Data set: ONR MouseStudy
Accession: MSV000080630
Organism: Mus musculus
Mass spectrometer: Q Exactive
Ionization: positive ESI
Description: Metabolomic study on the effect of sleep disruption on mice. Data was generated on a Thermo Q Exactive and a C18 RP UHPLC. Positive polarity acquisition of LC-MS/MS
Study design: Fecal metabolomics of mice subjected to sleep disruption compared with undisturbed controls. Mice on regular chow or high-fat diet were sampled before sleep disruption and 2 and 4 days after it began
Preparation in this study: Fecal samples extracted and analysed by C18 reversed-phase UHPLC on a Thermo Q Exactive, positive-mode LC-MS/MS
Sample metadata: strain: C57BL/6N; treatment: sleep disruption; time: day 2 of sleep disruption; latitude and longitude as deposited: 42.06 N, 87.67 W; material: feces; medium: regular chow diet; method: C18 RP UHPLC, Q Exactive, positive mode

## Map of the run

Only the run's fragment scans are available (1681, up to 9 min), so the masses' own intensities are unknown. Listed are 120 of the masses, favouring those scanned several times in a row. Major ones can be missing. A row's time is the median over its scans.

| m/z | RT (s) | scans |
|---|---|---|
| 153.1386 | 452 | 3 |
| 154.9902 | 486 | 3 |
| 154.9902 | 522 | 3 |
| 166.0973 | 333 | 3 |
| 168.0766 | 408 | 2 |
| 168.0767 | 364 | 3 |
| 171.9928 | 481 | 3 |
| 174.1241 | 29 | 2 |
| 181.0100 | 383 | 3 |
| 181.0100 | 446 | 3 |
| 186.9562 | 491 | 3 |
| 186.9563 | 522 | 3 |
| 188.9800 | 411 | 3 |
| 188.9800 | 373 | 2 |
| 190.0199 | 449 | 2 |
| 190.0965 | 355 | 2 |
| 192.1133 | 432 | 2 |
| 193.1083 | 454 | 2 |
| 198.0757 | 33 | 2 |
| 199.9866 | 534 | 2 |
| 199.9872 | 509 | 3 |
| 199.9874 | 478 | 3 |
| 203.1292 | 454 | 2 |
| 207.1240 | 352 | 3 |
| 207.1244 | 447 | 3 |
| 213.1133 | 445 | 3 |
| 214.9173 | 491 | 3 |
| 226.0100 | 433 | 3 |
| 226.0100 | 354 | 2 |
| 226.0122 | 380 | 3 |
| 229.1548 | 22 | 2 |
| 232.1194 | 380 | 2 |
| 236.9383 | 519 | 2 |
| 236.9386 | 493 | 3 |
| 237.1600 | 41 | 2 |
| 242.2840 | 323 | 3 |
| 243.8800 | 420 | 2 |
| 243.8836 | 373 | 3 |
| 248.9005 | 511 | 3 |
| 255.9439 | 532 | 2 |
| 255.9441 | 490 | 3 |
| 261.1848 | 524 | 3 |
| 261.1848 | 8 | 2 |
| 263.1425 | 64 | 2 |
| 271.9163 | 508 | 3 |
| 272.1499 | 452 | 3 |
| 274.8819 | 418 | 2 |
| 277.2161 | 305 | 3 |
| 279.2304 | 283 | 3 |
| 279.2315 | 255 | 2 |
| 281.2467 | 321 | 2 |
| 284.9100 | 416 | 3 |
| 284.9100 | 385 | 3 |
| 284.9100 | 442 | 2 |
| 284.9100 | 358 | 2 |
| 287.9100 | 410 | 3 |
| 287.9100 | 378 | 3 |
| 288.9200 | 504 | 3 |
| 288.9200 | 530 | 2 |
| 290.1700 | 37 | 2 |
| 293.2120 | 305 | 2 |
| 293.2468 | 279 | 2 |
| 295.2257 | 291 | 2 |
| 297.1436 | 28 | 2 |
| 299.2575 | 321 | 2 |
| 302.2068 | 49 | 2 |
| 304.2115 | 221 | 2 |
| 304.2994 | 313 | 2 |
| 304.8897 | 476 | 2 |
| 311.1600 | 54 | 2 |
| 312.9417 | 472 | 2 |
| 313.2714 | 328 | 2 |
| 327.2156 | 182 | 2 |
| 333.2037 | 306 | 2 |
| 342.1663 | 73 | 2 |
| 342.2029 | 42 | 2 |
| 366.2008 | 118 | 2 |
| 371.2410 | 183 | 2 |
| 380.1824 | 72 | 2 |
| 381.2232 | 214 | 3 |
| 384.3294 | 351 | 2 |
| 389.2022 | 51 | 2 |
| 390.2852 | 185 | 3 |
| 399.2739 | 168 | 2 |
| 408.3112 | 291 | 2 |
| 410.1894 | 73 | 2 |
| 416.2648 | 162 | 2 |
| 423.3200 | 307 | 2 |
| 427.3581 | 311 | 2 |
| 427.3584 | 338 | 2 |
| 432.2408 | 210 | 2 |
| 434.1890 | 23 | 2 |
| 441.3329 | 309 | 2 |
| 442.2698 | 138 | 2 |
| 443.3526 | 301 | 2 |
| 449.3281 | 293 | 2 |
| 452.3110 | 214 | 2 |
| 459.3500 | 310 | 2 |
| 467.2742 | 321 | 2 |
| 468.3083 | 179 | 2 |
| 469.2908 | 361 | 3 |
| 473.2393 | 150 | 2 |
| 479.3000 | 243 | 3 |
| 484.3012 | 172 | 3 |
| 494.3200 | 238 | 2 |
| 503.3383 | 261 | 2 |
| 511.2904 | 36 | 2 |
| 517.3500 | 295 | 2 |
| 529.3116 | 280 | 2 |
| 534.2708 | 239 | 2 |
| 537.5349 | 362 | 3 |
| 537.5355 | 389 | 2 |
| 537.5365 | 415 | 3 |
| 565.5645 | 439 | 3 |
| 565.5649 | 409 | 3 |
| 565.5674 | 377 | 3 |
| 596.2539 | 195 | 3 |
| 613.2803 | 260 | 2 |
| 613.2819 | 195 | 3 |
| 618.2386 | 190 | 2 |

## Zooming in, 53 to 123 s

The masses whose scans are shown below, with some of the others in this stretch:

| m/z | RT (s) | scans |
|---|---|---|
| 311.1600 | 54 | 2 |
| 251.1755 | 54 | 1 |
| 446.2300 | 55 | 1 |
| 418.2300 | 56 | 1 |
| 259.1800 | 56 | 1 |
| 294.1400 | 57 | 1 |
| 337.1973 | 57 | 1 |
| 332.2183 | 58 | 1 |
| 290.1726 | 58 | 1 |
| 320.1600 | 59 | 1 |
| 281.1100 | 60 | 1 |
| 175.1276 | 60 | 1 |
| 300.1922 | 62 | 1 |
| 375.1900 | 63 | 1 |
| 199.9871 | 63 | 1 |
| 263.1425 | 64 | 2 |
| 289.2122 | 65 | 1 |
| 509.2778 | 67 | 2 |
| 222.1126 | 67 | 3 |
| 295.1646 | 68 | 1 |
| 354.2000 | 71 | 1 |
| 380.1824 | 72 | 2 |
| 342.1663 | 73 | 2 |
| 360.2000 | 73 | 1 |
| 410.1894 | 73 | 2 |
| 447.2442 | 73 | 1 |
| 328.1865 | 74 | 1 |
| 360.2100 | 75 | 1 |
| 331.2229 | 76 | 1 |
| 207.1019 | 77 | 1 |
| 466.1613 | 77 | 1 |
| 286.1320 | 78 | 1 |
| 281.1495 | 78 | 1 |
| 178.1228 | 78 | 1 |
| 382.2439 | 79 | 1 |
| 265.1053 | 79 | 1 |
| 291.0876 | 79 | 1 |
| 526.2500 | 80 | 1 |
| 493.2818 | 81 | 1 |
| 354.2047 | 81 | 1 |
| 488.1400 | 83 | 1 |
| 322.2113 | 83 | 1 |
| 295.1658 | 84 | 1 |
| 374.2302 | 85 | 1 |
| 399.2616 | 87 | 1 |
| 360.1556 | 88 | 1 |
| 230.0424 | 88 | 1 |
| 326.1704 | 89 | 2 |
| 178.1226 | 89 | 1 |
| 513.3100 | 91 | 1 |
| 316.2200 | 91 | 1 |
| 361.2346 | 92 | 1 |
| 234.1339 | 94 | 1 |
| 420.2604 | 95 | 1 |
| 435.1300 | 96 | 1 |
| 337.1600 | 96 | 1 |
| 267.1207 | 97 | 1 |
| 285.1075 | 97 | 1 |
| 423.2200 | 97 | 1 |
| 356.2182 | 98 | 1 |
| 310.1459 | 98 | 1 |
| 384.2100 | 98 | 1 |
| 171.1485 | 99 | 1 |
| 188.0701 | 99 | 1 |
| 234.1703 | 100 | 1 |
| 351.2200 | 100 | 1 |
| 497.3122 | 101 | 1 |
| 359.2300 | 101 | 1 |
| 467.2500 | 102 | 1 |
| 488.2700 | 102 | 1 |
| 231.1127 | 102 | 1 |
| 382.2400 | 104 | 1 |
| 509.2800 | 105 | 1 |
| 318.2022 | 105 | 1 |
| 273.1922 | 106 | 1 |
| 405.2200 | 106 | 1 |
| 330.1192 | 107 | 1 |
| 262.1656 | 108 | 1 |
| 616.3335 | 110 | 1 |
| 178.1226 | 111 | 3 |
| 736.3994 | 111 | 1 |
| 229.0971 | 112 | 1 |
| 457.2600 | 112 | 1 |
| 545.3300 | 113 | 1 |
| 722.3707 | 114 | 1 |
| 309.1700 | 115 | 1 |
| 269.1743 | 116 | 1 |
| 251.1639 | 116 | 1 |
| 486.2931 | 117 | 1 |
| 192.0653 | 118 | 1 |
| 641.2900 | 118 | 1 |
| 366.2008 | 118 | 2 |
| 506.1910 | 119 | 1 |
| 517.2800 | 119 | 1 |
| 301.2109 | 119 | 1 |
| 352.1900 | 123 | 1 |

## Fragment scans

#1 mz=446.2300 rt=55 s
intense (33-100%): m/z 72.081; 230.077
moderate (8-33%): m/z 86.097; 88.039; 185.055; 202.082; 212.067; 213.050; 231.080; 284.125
By mass alone: 88.039 C3H6NO2+, 86.097 C5H12N+, 72.081 C4H10N+. Possible markers: 86.097 (leucine or isoleucine immonium). No confident formula. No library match.

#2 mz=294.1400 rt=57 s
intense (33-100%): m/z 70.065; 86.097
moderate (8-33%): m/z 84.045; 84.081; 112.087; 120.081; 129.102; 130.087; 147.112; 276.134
By mass alone: 147.112 C6H15N2O2+, 86.097 C5H12N+, 84.081 C5H10N+, 84.045 C4H6NO+, 70.065 C4H8N+. Possible markers: 86.097 (leucine or isoleucine immonium), 84.081 (lysine or pipecolate immonium), 70.065 (proline immonium). No confident formula. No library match.

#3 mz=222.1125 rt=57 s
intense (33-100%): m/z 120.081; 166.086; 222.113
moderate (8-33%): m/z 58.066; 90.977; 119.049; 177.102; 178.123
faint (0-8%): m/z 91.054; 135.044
C12H15NO3, [M+H]+, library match (level 2). SMILES CCC(=O)NC(Cc1ccccc1)C(=O)O.
Annotated peaks:
  m/z 222.113 precursor
  m/z 178.123 C11H16NO+
  m/z 166.086 C9H12NO2+ (piece *NC(Cc1ccccc1)C(=O)O)
  m/z 135.044 C8H7O2+
  m/z 120.081 C8H10N+ phenylalanine immonium
  m/z 119.049 C8H7O+
  m/z 91.054 C7H7+ benzyl/tropylium
  m/z 58.066 C3H8N+

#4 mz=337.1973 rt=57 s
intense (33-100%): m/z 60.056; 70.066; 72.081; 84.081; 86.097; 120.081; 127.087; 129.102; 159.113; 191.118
By mass alone: 120.081 C8H10N+, 86.097 C5H12N+, 84.081 C5H10N+, 72.081 C4H10N+, 70.066 C4H8N+. Possible markers: 120.081 (phenylalanine immonium), 86.097 (leucine or isoleucine immonium), 84.081 (lysine or pipecolate immonium). Tentative formulas, best first: C14H29N2O7+, score 0.26. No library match.

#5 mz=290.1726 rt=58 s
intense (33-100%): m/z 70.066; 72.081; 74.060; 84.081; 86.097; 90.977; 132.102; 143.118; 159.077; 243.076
Likely formula C12H23N3O5 ([M+H]+, ion C12H24N3O5+). Class: Carboxylic acids and derivatives.
Candidates for C12H23N3O5 [M+H]+, with the chance of each:
  Thr-Gly-Leu, CC(C)CC(NC(=O)CNC(=O)C(N)C(C)O)C(=O)O (0.29)
  Thr-Gly-Ile, CCC(C)C(NC(=O)CNC(=O)C(N)C(C)O)C(=O)O (0.13)
  other (0.58)
Annotated peaks:
  m/z 159.077 C6H11N2O3+
  m/z 143.118 C7H15N2O+
  m/z 132.102 C6H14NO2+
  m/z 86.097 C5H12N+
  m/z 84.081 C5H10N+
  m/z 74.060 C3H8NO+
  m/z 72.081 C4H10N+
  m/z 70.066 C4H8N+

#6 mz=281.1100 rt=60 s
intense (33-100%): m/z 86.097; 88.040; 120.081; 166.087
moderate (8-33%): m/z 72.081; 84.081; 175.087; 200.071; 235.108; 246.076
By mass alone: 120.081 C8H10N+, 88.040 C3H6NO2+, 86.097 C5H12N+, 84.081 C5H10N+, 72.081 C4H10N+. Possible markers: 120.081 (phenylalanine immonium), 86.097 (leucine or isoleucine immonium), 84.081 (lysine or pipecolate immonium). No confident formula. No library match.

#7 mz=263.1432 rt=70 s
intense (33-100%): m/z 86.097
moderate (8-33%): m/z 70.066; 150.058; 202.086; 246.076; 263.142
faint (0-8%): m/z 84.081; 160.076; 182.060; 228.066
[M+H]+ of C11H22N2O3S. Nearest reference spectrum H-Ile-Met-OH, S(C)CCC(NC(=O)C(N)C(C)CC)C(=O)O; the fit is partial, so an isomer is as likely. The spectrum does not separate it from Leu-met (CSCCC(NC(=O)C(N)CC(C)C)C(=O)O). (Organic acids and derivatives / Carboxylic acids and derivatives).
Annotated peaks:
  m/z 263.142 precursor
  m/z 150.058 C5H12NO2S+
  m/z 86.097 C5H12N+
  m/z 84.081 C5H10N+
  m/z 70.066 C4H8N+

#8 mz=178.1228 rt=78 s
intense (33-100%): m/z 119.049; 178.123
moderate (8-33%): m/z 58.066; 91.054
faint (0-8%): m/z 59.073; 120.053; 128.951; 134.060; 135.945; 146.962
The ion is C11H16NO+. Class: Benzene and substituted derivatives.
Candidates for C11H16NO [M]+, with the chance of each:
  (3-formylphenyl)methyl-trimethylazanium, C[N+](C)(C)Cc1cccc(C=O)c1 (0.18)
  (2-formylphenyl)methyl-trimethylazanium, C[N+](C)(C)Cc1ccccc1C=O (0.18)
  trimethyl(phenacyl)azanium, C[N+](C)(C)CC(=O)c1ccccc1 (0.16)
  (4-formylphenyl)methyl-trimethylazanium, C[N+](C)(C)Cc1ccc(C=O)cc1 (0.04)
  other (0.44)
Annotated peaks:
  m/z 178.123 precursor
  m/z 119.049 C8H7O+
  m/z 91.054 C7H7+
  m/z 58.066 C3H8N+

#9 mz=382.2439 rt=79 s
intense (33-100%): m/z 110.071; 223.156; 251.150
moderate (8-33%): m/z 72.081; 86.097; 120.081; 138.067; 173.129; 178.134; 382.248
Tentatively CCC(C)C(NC(=O)C(Cc1cnc[nH]1)NC(=O)C(N)CC(C)C)C(=O)O or a related isomer (C18H31N5O4, [M+H]+). Class: Polypeptides.
Annotated peaks:
  m/z 382.248 precursor
  m/z 251.150 C12H19N4O2+
  m/z 223.156 C11H19N4O+
  m/z 178.134 C10H16N3+
  m/z 173.129 C8H17N2O2+
  m/z 138.067 C6H8N3O+
  m/z 120.081 C8H10N+
  m/z 110.071 C5H8N3+
  m/z 86.097 C5H12N+
  m/z 72.081 C4H10N+

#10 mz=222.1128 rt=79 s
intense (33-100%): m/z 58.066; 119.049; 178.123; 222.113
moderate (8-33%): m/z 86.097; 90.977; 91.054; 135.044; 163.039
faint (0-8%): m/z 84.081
The ion is C12H16NO3+.
Candidates for C12H16NO3 [M]+, with the chance of each:
  C[N+](C)(C)CC(=O)c1ccc(C(=O)O)cc1 (in silico) (0.09)
  C[N+](C)(C)C(C(=O)O)C(=O)c1ccccc1 (in silico) (0.07)
  other (0.84)
Annotated peaks:
  m/z 222.113 precursor
  m/z 178.123 C11H16NO+
  m/z 163.039 C9H7O3+
  m/z 135.044 C8H7O2+
  m/z 119.049 C8H7O+
  m/z 91.054 C7H7+
  m/z 86.097 C5H12N+
  m/z 84.081 C5H10N+
  m/z 58.066 C3H8N+

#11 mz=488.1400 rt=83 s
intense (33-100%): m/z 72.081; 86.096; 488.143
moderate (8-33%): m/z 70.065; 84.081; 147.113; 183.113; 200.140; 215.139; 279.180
By mass alone: 86.096 C5H12N+, 84.081 C5H10N+, 72.081 C4H10N+, 70.065 C4H8N+. Possible markers: 86.096 (leucine or isoleucine immonium), 84.081 (lysine or pipecolate immonium), 70.065 (proline immonium). No confident formula. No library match.

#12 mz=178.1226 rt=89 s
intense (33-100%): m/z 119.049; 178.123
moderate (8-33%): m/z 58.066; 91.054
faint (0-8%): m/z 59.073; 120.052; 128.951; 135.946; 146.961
The ion is C11H16NO+.
Candidates for C11H16NO [M]+, with the chance of each:
  (3-formylphenyl)methyl-trimethylazanium, C[N+](C)(C)Cc1cccc(C=O)c1 (0.34)
  (2-formylphenyl)methyl-trimethylazanium, C[N+](C)(C)Cc1ccccc1C=O (0.27)
  trimethyl(phenacyl)azanium, C[N+](C)(C)CC(=O)c1ccccc1 (0.16)
  (4-formylphenyl)methyl-trimethylazanium, C[N+](C)(C)Cc1ccc(C=O)cc1 (0.04)
  other (0.19)
Annotated peaks:
  m/z 178.123 precursor
  m/z 119.049 C8H7O+
  m/z 91.054 C7H7+
  m/z 58.066 C3H8N+

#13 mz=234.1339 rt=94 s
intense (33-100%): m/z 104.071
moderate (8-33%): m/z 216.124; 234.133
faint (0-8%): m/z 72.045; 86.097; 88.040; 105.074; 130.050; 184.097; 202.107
Tentatively Methyl pantothenate, COC(=O)CCNC(=O)C(O)C(C)(C)CO (C10H19NO5, [M+H]+). Class: Carboxylic acids and derivatives.
Candidates for C10H19NO5 [M+H]+, with the chance of each:
  Methyl pantothenate, COC(=O)CCNC(=O)C(O)C(C)(C)CO (0.64)
  other (0.36)
Annotated peaks:
  m/z 234.133 precursor
  m/z 216.124 C10H18NO4+
  m/z 202.107 C9H16NO4+
  m/z 184.097 C9H14NO3+
  m/z 130.050 C5H8NO3+
  m/z 104.071 C4H10NO2+
  m/z 88.040 C3H6NO2+
  m/z 86.097 C5H12N+
  m/z 72.045 C3H6NO+

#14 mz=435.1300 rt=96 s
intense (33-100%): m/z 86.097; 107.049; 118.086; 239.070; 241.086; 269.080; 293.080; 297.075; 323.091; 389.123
Precursor loses CH2O2 to 389.123. By mass alone: 118.086 C5H12NO2+, 86.097 C5H12N+. Possible markers: 86.097 (leucine or isoleucine immonium). Tentative formulas, best first: C22H19N4O6+, score 0.18. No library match.

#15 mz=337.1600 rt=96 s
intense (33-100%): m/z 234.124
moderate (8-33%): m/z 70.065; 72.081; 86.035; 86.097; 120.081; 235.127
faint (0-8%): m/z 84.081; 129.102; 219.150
Likely metal adduct ion.

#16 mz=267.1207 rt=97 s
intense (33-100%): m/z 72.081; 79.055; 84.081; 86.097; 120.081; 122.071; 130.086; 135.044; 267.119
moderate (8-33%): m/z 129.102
By mass alone: 120.081 C8H10N+, 86.097 C5H12N+, 84.081 C5H10N+, 79.055 C6H7+, 72.081 C4H10N+. Possible markers: 120.081 (phenylalanine immonium), 86.097 (leucine or isoleucine immonium), 84.081 (lysine or pipecolate immonium). No confident formula. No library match.

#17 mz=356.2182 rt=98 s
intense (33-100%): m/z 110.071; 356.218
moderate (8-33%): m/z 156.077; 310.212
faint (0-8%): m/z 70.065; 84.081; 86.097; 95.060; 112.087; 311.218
Likely formula C17H29N3O5 ([M+H]+, ion C17H30N3O5+). Class: Carboxylic acids and derivatives.
Annotated peaks:
  m/z 356.218 precursor
  m/z 310.212 C16H28N3O3+
  m/z 156.077 C6H10N3O2+
  m/z 112.087 C5H10N3+
  m/z 110.071 C5H8N3+
  m/z 95.060 C5H7N2+
  m/z 86.097 C5H12N+
  m/z 84.081 C5H10N+
  m/z 70.065 C4H8N+

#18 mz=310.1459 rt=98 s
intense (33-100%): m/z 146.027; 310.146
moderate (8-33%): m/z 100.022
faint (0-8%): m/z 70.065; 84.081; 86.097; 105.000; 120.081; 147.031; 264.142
Tentative formulas, best first: C16H24NO3S+, score 0.90. Top candidate: [M+H]+ of C16H23NO3S. If C16H24NO3S+: peaks explained: 146.027 C5H8NO2S+, 105.000 C3H5O2S+, 100.022 C4H6NS+, 70.065 C4H8N+. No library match.

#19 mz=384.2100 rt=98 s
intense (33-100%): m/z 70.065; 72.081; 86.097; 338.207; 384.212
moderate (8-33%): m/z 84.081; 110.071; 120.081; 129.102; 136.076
Likely formula C18H29N3O6 ([M+H]+, ion C18H30N3O6+).
Candidates for C18H29N3O6 [M+H]+, with the chance of each:
  CCCNC(=O)C1OC1C(=O)NC(C(=O)N1CCCC1C(=O)O)C(C)CC (0.19)
  other (0.81)
Annotated peaks:
  m/z 384.212 precursor
  m/z 338.207 C17H28N3O4+
  m/z 136.076 C8H10NO+
  m/z 129.102 C6H13N2O+
  m/z 120.081 C8H10N+
  m/z 110.071 C5H8N3+
  m/z 86.097 C5H12N+
  m/z 84.081 C5H10N+
  m/z 72.081 C4H10N+
  m/z 70.065 C4H8N+

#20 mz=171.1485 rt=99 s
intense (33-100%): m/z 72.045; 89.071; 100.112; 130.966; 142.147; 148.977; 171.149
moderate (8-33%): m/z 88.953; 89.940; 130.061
Likely formula C9H18N2O ([M+H]+, ion C9H19N2O+).
Annotated peaks:
  m/z 171.149 precursor
  m/z 100.112 C6H14N+
  m/z 89.071 C3H9N2O+
  m/z 72.045 C3H6NO+

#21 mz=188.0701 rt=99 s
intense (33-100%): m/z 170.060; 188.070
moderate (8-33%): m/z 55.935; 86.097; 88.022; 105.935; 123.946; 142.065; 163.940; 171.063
The ion is C11H10NO2+. May be an in-source fragment. Much of the strong signal is not assigned to this ion.

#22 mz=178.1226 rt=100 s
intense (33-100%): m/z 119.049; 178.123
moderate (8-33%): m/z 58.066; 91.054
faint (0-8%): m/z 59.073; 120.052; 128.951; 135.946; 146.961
The ion is C11H16NO+. Class: Benzene and substituted derivatives.
Candidates for C11H16NO [M]+, with the chance of each:
  (3-formylphenyl)methyl-trimethylazanium, C[N+](C)(C)Cc1cccc(C=O)c1 (0.34)
  (2-formylphenyl)methyl-trimethylazanium, C[N+](C)(C)Cc1ccccc1C=O (0.27)
  trimethyl(phenacyl)azanium, C[N+](C)(C)CC(=O)c1ccccc1 (0.16)
  (4-formylphenyl)methyl-trimethylazanium, C[N+](C)(C)Cc1ccc(C=O)cc1 (0.04)
  other (0.19)
Annotated peaks:
  m/z 178.123 precursor
  m/z 119.049 C8H7O+
  m/z 91.054 C7H7+
  m/z 58.066 C3H8N+

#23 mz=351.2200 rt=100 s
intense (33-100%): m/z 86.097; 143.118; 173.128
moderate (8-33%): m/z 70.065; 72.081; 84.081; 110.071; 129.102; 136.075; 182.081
By mass alone: 86.097 C5H12N+, 84.081 C5H10N+, 72.081 C4H10N+, 70.065 C4H8N+. Possible markers: 86.097 (leucine or isoleucine immonium), 84.081 (lysine or pipecolate immonium), 70.065 (proline immonium). No confident formula. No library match.

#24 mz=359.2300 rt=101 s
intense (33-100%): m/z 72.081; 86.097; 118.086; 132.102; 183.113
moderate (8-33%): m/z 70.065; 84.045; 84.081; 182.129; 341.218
Tentatively Gln-Val-Leu, CC(C)CC(NC(=O)C(NC(=O)C(N)CCC(N)=O)C(C)C)C(=O)O or a related isomer (C16H30N4O5, [M+H]+).
Candidates for C16H30N4O5 [M+H]+, with the chance of each:
  Gln-Val-Leu, CC(C)CC(NC(=O)C(NC(=O)C(N)CCC(N)=O)C(C)C)C(=O)O (0.33)
  Gln-Val-Ile, CCC(C)C(NC(=O)C(NC(=O)C(N)CCC(N)=O)C(C)C)C(=O)O (0.12)
  other (0.55)
Annotated peaks:
  m/z 341.218 C16H29N4O4+
  m/z 183.113 C9H15N2O2+
  m/z 182.129 C9H16N3O+
  m/z 132.102 C6H14NO2+
  m/z 118.086 C5H12NO2+
  m/z 86.097 C5H12N+
  m/z 84.081 C5H10N+
  m/z 84.045 C4H6NO+
  m/z 72.081 C4H10N+
  m/z 70.065 C4H8N+

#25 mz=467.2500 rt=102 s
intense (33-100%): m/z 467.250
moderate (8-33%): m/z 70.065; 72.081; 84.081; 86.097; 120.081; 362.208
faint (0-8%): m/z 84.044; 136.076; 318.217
Ion formula probably C22H35N4O7+.
Annotated peaks:
  m/z 467.250 precursor
  m/z 362.208 C19H28N3O4+
  m/z 318.217 C18H28N3O2+
  m/z 136.076 C8H10NO+
  m/z 120.081 C8H10N+
  m/z 86.097 C5H12N+
  m/z 84.081 C5H10N+
  m/z 84.044 C4H6NO+
  m/z 72.081 C4H10N+
  m/z 70.065 C4H8N+

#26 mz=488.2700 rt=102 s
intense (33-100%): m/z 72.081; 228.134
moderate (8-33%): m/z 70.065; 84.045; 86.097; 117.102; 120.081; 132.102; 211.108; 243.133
Likely formula C21H37N5O8 ([M+H]+, ion C21H38N5O8+).
Candidates for C21H37N5O8 [M+H]+, with the chance of each:
  CC(C)CC(NC(=O)C(CCC(=O)O)NC(=O)C(CCC(N)=O)NC(=O)C(N)C(C)C)C(=O)O (in silico) (0.09)
  CCC(C)C(NC(=O)C(CCC(=O)O)NC(=O)C(CCC(N)=O)NC(=O)C(N)C(C)C)C(=O)O (in silico) (0.04)
  other (0.87)
Annotated peaks:
  m/z 243.133 C11H19N2O4+
  m/z 228.134 C10H18N3O3+
  m/z 211.108 C10H15N2O3+
  m/z 132.102 C6H14NO2+
  m/z 120.081 C8H10N+
  m/z 117.102 C5H13N2O+
  m/z 86.097 C5H12N+
  m/z 84.045 C4H6NO+
  m/z 72.081 C4H10N+
  m/z 70.065 C4H8N+

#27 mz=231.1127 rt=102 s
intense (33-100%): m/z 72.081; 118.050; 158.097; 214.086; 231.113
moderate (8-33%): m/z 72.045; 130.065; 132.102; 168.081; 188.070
Tentatively Tetrahydroharman-3-carboxylic acid, CC1NC(C(=O)O)Cc2c1[nH]c1ccccc21 (C13H14N2O2, [M+H]+). Class: Harmala alkaloids.
Candidates for C13H14N2O2 [M+H]+, with the chance of each:
  Tetrahydroharman-3-carboxylic acid, CC1NC(C(=O)O)Cc2c1[nH]c1ccccc21 (0.53)
  other (0.47)
Annotated peaks:
  m/z 231.113 precursor
  m/z 214.086 C13H12NO2+
  m/z 188.070 C11H10NO2+
  m/z 168.081 C12H10N+
  m/z 158.097 C11H12N+
  m/z 130.065 C9H8N+
  m/z 72.081 C4H10N+
  m/z 72.045 C3H6NO+

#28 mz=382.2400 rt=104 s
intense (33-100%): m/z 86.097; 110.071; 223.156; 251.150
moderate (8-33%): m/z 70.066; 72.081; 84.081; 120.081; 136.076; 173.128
By mass alone: 120.081 C8H10N+, 86.097 C5H12N+, 84.081 C5H10N+, 72.081 C4H10N+, 70.066 C4H8N+. Possible markers: 120.081 (phenylalanine immonium), 86.097 (leucine or isoleucine immonium), 84.081 (lysine or pipecolate immonium). No confident formula. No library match.

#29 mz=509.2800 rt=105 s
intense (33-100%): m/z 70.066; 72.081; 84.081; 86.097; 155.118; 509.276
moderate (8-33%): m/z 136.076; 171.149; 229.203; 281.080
By mass alone: 86.097 C5H12N+, 84.081 C5H10N+, 72.081 C4H10N+, 70.066 C4H8N+. Possible markers: 86.097 (leucine or isoleucine immonium), 84.081 (lysine or pipecolate immonium), 70.066 (proline immonium). No confident formula. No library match.

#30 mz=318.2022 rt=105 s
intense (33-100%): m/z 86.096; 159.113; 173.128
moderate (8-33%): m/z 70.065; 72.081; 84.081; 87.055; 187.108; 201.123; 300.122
Likely formula C14H27N3O5 ([M+H]+, ion C14H28N3O5+).
Candidates for C14H27N3O5 [M+H]+, with the chance of each:
  Ser-Val-Ile, CCC(C)C(NC(=O)C(NC(=O)C(N)CO)C(C)C)C(=O)O (0.20)
  Ser-Val-Leu, CC(C)CC(NC(=O)C(NC(=O)C(N)CO)C(C)C)C(=O)O (0.15)
  Ser-Leu-Val, CC(C)CC(NC(=O)C(N)CO)C(=O)NC(C(=O)O)C(C)C (0.07)
  other (0.58)
Annotated peaks:
  m/z 201.123 C9H17N2O3+
  m/z 187.108 C8H15N2O3+
  m/z 173.128 C8H17N2O2+
  m/z 159.113 C7H15N2O2+
  m/z 87.055 C3H7N2O+
  m/z 86.096 C5H12N+
  m/z 84.081 C5H10N+
  m/z 72.081 C4H10N+
  m/z 70.065 C4H8N+

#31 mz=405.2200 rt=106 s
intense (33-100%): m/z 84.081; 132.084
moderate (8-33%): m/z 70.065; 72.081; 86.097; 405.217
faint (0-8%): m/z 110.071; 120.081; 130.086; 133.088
By mass alone: 86.097 C5H12N+, 84.081 C5H10N+, 72.081 C4H10N+, 70.065 C4H8N+. Possible markers: 86.097 (leucine or isoleucine immonium), 84.081 (lysine or pipecolate immonium). Tentative formulas, best first: C22H33N2O3S+, score 0.24. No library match.

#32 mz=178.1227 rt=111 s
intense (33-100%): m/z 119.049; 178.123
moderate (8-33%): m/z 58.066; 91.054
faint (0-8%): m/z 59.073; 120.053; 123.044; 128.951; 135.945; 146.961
The ion is C11H16NO+.
Candidates for C11H16NO [M]+, with the chance of each:
  (3-formylphenyl)methyl-trimethylazanium, C[N+](C)(C)Cc1cccc(C=O)c1 (0.34)
  (2-formylphenyl)methyl-trimethylazanium, C[N+](C)(C)Cc1ccccc1C=O (0.27)
  trimethyl(phenacyl)azanium, C[N+](C)(C)CC(=O)c1ccccc1 (0.16)
  (4-formylphenyl)methyl-trimethylazanium, C[N+](C)(C)Cc1ccc(C=O)cc1 (0.04)
  other (0.19)
Annotated peaks:
  m/z 178.123 precursor
  m/z 119.049 C8H7O+
  m/z 91.054 C7H7+
  m/z 58.066 C3H8N+

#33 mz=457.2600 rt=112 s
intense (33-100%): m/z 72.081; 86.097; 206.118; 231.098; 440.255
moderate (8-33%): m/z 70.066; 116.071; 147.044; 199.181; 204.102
By mass alone: 116.071 C5H10NO2+, 86.097 C5H12N+, 72.081 C4H10N+, 70.066 C4H8N+. Possible markers: 86.097 (leucine or isoleucine immonium), 70.066 (proline immonium). No confident formula. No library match.

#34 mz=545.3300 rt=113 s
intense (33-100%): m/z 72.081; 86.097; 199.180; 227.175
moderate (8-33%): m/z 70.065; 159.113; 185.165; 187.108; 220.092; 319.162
Ion formula probably C24H45N6O8+.
Annotated peaks:
  m/z 319.162 C12H23N4O6+
  m/z 227.175 C12H23N2O2+
  m/z 220.092 C7H14N3O5+
  m/z 199.180 C11H23N2O+
  m/z 187.108 C8H15N2O3+
  m/z 185.165 C10H21N2O+
  m/z 159.113 C7H15N2O2+
  m/z 86.097 C5H12N+
  m/z 72.081 C4H10N+
  m/z 70.065 C4H8N+

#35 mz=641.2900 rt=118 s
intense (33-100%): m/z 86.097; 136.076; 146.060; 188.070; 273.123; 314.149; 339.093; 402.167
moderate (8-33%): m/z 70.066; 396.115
By mass alone: 86.097 C5H12N+, 70.066 C4H8N+. Possible markers: 86.097 (leucine or isoleucine immonium), 70.066 (proline immonium). No confident formula. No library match.

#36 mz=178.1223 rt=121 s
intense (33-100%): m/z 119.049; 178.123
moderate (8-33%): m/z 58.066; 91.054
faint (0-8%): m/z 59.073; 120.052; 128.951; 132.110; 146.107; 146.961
The ion is C11H16NO+. Class: Benzene and substituted derivatives.
Candidates for C11H16NO [M]+, with the chance of each:
  (3-formylphenyl)methyl-trimethylazanium, C[N+](C)(C)Cc1cccc(C=O)c1 (0.34)
  (2-formylphenyl)methyl-trimethylazanium, C[N+](C)(C)Cc1ccccc1C=O (0.27)
  trimethyl(phenacyl)azanium, C[N+](C)(C)CC(=O)c1ccccc1 (0.16)
  (4-formylphenyl)methyl-trimethylazanium, C[N+](C)(C)Cc1ccc(C=O)cc1 (0.04)
  other (0.19)
Annotated peaks:
  m/z 178.123 precursor
  m/z 119.049 C8H7O+
  m/z 91.054 C7H7+
  m/z 58.066 C3H8N+

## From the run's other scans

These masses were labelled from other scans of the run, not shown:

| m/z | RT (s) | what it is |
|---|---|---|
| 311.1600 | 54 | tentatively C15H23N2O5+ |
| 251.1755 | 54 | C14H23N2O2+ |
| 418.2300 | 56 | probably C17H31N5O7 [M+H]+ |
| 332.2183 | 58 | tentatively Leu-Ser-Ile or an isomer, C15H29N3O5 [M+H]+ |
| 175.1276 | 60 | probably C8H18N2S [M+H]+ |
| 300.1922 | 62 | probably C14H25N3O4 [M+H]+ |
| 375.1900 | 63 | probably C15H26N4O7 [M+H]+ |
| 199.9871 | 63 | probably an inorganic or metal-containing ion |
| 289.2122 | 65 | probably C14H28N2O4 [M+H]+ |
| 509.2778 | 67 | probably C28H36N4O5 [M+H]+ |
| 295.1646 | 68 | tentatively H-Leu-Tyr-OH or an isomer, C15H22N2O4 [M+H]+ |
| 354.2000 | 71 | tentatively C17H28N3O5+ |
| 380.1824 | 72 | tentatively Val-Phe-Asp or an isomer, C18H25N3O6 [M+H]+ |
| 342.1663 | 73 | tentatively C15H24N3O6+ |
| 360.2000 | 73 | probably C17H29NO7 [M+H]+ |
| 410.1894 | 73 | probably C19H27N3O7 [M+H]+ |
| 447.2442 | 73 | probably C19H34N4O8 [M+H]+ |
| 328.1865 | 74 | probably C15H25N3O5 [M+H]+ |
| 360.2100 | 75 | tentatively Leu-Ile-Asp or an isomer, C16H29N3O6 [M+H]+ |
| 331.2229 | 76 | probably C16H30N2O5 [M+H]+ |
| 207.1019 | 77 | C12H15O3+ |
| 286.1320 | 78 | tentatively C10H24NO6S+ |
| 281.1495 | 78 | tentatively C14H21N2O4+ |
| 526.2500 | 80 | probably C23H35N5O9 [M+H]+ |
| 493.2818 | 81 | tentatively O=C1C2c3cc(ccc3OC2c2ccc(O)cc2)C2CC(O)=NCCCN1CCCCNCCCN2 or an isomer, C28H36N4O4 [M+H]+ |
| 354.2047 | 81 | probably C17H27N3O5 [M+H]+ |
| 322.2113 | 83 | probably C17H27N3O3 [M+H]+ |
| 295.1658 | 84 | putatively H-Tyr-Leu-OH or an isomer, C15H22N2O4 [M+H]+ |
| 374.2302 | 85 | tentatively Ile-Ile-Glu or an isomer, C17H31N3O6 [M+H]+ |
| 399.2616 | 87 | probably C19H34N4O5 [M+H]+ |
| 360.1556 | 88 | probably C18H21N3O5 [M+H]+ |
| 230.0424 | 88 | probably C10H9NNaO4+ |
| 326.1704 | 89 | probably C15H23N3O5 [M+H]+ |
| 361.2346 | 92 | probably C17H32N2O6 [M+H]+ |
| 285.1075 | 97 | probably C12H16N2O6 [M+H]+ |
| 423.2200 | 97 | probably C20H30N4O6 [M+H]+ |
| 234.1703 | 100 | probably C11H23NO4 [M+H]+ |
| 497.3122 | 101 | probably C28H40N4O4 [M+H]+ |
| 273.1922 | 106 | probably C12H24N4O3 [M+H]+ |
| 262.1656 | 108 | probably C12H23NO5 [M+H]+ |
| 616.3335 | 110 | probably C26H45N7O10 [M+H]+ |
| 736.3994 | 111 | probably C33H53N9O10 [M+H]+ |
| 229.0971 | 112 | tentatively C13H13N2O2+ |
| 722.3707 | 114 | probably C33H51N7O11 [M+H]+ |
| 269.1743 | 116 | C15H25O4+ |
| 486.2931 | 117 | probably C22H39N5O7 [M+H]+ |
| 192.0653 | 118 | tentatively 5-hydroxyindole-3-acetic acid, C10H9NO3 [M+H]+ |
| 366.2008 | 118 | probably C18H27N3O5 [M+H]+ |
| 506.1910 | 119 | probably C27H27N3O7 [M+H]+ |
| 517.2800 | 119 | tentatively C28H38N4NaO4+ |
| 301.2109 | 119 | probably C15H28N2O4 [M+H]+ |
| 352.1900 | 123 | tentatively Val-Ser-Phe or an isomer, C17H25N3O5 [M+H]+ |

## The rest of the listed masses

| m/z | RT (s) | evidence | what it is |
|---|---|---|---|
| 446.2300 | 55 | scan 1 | no label |
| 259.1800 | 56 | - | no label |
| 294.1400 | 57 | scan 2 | no label |
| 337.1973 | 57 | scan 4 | no label |
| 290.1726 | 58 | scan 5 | probably C12H23N3O5 [M+H]+ |
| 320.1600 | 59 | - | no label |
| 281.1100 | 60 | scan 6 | no label |
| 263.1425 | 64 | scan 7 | tentatively H-Ile-Met-OH or an isomer, C11H22N2O3S [M+H]+ |
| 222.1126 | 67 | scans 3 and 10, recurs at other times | putatively CCC(=O)NC(Cc1ccccc1)C(=O)O, C12H15NO3 [M+H]+ (perhaps background, or a peak's tail) |
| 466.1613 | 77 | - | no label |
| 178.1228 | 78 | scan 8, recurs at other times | C11H16NO+ (perhaps background, or a peak's tail) |
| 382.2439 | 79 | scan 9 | tentatively CCC(C)C(NC(=O)C(Cc1cnc[nH]1)NC(=O)C(N)CC(C)C)C(=O)O or an isomer, C18H31N5O4 [M+H]+ |
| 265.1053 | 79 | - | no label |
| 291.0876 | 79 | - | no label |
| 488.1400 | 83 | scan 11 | no label |
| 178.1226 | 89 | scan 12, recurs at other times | C11H16NO+ (perhaps background, or a peak's tail) |
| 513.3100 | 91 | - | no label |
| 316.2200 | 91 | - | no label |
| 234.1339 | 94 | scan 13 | tentatively Methyl pantothenate, C10H19NO5 [M+H]+ |
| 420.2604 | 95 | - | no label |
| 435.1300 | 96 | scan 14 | no label |
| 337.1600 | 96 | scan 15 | probably a metal adduct ion |
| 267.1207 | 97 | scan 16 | no label |
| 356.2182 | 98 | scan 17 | probably C17H29N3O5 [M+H]+ |
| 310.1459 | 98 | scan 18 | no label |
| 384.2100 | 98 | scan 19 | probably C18H29N3O6 [M+H]+ |
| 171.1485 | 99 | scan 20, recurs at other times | probably C9H18N2O [M+H]+ (perhaps background, or a peak's tail) |
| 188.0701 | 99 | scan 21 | probably C11H10NO2+ (the spectrum may be mixed) |
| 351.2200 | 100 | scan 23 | no label |
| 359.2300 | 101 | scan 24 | tentatively Gln-Val-Leu or an isomer, C16H30N4O5 [M+H]+ |
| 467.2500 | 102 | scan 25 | tentatively C22H35N4O7+ |
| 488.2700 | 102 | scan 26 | probably C21H37N5O8 [M+H]+ |
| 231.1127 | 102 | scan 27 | tentatively Tetrahydroharman-3-carboxylic acid, C13H14N2O2 [M+H]+ |
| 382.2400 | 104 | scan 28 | no label |
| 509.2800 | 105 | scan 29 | no label |
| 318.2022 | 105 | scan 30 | probably C14H27N3O5 [M+H]+ |
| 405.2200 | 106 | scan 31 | no label |
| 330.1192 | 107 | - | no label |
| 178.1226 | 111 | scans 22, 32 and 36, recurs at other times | C11H16NO+ (perhaps background, or a peak's tail) |
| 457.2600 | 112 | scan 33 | no label |
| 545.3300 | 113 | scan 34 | tentatively C24H45N6O8+ |
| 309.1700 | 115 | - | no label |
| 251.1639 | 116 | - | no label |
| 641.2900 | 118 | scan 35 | no label |